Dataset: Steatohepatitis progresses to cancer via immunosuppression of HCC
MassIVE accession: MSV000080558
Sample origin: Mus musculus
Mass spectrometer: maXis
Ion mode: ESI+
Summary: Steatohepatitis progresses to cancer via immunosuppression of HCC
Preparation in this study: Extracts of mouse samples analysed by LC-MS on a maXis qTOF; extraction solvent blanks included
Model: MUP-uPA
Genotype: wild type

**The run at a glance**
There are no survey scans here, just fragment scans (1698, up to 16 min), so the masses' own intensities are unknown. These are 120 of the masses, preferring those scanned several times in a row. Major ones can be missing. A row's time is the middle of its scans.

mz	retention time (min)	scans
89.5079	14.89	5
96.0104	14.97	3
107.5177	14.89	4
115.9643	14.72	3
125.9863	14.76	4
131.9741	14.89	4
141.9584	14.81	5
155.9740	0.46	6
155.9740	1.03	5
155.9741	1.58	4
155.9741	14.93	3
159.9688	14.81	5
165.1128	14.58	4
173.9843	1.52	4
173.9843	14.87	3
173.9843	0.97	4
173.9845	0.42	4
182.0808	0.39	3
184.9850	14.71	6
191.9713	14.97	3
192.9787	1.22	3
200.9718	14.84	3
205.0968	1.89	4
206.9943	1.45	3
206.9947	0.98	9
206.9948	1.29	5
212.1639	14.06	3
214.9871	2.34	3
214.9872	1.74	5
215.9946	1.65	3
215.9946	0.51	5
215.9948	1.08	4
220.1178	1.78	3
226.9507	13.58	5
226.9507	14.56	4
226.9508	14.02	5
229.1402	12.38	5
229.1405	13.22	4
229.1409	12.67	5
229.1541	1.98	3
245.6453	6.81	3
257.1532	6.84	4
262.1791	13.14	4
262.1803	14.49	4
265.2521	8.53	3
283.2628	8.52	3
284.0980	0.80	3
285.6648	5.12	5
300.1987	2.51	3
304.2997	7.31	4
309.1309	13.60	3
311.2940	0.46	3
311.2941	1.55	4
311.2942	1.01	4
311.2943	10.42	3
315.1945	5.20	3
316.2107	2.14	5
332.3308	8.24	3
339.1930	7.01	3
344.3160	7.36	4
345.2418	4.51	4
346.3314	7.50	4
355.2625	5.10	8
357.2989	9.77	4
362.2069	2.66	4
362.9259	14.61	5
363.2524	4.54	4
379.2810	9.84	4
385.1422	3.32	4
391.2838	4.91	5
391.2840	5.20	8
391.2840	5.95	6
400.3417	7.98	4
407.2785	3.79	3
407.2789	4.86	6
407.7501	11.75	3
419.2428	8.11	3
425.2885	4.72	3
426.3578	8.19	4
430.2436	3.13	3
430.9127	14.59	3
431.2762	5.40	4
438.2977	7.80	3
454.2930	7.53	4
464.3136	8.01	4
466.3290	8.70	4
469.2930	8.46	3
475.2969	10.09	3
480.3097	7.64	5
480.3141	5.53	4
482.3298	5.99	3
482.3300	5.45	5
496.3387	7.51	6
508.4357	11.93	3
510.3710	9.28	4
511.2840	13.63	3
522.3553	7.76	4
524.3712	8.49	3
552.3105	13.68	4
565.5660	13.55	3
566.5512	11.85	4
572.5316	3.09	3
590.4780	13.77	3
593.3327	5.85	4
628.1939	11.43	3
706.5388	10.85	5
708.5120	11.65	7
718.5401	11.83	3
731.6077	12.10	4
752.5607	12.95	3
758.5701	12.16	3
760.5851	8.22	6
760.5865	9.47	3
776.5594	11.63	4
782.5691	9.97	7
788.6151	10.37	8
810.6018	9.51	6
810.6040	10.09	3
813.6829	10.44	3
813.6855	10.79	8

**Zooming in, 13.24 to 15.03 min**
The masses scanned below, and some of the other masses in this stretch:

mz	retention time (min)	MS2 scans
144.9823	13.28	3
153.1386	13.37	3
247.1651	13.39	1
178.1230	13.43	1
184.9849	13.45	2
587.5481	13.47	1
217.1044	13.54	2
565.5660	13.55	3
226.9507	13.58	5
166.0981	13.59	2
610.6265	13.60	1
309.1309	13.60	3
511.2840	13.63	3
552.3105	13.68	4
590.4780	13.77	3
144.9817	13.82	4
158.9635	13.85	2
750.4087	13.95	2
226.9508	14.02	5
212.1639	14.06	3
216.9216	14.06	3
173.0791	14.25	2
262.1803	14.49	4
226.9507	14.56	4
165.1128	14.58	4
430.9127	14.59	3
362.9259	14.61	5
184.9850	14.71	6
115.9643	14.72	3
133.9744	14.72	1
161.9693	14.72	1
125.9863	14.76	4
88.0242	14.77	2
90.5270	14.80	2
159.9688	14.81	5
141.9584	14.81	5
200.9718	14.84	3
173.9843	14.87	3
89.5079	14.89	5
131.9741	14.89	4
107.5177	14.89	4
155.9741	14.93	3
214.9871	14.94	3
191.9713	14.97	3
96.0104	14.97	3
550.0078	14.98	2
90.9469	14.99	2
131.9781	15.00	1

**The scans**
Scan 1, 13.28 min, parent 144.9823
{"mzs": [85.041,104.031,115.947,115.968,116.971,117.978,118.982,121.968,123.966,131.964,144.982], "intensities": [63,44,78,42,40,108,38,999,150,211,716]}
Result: Likely inorganic or metal-containing ion. (p = 0.80)

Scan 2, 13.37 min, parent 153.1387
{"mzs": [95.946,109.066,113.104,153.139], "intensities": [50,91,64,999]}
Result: Best ion formula, uncertain: C9H17N2+. A better scan would help confirm this.

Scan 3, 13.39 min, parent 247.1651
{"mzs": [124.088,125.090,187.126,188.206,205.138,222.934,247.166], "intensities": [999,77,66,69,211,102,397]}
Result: Best ion formula, uncertain: C12H19N6+. A better scan would help confirm this. (p = 0.86).
Peak formulas, by exact mass: 124.088: C6H10N3+; 247.166: C12H19N6+ (precursor)

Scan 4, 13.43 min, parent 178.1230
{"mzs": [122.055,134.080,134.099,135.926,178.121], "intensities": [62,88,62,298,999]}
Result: Best ion formula, uncertain: C11H16NO+. A better scan would help confirm this.

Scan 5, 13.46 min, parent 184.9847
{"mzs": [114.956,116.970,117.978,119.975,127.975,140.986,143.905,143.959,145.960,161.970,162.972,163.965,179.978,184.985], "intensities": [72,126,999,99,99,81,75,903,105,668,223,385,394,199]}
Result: Likely inorganic or metal-containing ion. (p = 0.80)

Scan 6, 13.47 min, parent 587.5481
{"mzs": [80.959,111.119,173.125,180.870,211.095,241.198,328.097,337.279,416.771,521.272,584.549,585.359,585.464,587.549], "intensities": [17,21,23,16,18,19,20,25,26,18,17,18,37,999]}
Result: Ion formula C36H72N2NaO2+; adduct and structure open. Another ion of the same compound would help confirm this.

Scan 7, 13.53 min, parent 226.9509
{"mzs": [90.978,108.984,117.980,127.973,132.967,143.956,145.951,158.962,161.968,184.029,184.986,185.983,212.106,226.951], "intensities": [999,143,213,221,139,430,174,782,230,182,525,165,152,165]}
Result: Likely salt cluster ion. (p = 0.80)

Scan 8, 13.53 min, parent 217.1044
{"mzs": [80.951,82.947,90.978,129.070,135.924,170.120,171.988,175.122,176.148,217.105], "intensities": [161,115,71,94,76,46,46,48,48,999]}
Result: Likely inorganic or metal-containing ion. A better scan would help confirm this. (p = 0.78)

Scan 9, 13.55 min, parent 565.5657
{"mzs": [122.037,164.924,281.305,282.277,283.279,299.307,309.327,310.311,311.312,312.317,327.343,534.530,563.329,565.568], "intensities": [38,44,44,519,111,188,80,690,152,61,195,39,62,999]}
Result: Tentatively N-[2-(hexadecanoylamino)ethyl]octadecanamide, CCCCCCCCCCCCCCCCCC(=O)NCCNC(=O)CCCCCCCCCCCCCCC or a related isomer (C36H72N2O2, [M+H]+). (p = 0.56).
Peak formulas, by exact mass: 282.277: C18H36NO+; 299.307: C18H39N2O+; 309.327: C20H41N2+; 310.311: C20H40NO+; 565.568: C36H73N2O2+ (precursor)

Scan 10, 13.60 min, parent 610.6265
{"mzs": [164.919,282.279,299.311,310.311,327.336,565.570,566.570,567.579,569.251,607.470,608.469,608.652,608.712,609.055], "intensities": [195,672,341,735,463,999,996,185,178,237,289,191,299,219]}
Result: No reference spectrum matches. Tentative formulas, best first: C38H80N3O2+, score 0.12. Losses from the precursor: C2H7N to 565.570.

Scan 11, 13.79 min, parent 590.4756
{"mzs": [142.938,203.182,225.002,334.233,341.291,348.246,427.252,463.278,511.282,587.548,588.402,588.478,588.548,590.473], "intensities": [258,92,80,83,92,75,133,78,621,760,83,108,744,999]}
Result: Best ion formula, uncertain: C36H64NO5+. A better scan would help confirm this. Much of the strong signal is not assigned to this ion.

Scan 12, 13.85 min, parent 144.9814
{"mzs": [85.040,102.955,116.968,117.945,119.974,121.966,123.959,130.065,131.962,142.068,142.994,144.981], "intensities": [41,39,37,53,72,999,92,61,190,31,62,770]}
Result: Likely inorganic or metal-containing ion. (p = 0.80)

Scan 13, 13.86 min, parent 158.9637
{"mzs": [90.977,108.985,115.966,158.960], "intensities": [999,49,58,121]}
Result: Likely salt cluster ion. (p = 0.97)

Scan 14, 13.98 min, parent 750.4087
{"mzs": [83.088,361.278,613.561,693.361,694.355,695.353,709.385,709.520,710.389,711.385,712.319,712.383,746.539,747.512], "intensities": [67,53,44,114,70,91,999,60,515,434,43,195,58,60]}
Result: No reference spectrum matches. Tentative formulas, best first: C39H60NO13+, score 0.11.

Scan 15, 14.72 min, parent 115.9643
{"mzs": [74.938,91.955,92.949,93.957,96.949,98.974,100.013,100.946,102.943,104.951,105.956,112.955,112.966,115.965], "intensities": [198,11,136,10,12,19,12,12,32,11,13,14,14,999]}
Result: Likely inorganic or metal-containing ion. (p = 0.80)

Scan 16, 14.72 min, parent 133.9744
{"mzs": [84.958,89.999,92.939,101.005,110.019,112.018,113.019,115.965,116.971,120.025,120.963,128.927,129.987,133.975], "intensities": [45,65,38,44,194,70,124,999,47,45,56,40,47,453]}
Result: Likely inorganic or metal-containing ion. (p = 0.80)

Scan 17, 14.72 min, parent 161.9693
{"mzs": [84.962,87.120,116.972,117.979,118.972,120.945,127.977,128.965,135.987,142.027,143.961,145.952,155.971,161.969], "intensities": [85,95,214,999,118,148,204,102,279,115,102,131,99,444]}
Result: Likely inorganic or metal-containing ion. A better scan would help confirm this. (p = 0.78)

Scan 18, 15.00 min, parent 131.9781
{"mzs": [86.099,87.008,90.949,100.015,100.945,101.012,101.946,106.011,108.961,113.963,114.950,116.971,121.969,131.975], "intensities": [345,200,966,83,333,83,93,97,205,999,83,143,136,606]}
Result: Likely inorganic or metal-containing ion. A better scan would help confirm this. (p = 0.76)

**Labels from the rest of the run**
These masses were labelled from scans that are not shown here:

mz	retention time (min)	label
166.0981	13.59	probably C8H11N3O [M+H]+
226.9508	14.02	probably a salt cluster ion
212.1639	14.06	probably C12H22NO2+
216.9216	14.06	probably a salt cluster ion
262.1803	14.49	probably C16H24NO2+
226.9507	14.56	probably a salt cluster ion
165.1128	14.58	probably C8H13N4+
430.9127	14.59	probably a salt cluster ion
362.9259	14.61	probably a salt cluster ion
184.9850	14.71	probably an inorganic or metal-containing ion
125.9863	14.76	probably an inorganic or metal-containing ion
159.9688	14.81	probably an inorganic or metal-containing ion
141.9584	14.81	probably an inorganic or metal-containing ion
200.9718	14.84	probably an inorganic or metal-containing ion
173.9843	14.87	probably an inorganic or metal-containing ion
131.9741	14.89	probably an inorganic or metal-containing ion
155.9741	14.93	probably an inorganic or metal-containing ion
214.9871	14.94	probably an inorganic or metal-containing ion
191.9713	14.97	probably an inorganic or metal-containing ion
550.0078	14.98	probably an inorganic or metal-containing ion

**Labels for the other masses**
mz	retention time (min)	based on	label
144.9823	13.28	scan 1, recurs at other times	probably an inorganic or metal-containing ion (perhaps background, or a peak's tail)
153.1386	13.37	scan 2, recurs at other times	tentatively C9H17N2+ (perhaps background, or a peak's tail)
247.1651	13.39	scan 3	tentatively C12H19N6+
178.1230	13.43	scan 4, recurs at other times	tentatively C11H16NO+ (perhaps background, or a peak's tail)
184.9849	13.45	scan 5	probably an inorganic or metal-containing ion
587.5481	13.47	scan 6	probably C36H72N2NaO2+
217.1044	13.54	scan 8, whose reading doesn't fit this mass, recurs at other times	not assigned (perhaps background, or a peak's tail)
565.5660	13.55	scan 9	tentatively N-[2-(hexadecanoylamino)ethyl]octadecanamide or an isomer, C36H72N2O2 [M+H]+, usually a lab contaminant
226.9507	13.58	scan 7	probably a salt cluster ion
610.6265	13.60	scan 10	not assigned
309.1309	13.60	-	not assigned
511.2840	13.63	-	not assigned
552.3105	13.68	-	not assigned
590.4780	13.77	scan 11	tentatively C36H64NO5+ (the spectrum may be mixed)
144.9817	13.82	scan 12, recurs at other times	probably an inorganic or metal-containing ion (perhaps background, or a peak's tail)
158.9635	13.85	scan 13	probably a salt cluster ion
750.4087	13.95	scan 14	not assigned
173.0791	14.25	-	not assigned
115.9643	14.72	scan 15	probably an inorganic or metal-containing ion
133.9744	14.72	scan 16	probably an inorganic or metal-containing ion
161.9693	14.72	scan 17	probably an inorganic or metal-containing ion
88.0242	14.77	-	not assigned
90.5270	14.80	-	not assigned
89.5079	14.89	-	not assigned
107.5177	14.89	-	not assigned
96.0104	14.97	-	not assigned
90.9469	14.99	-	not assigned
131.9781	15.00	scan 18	probably an inorganic or metal-containing ion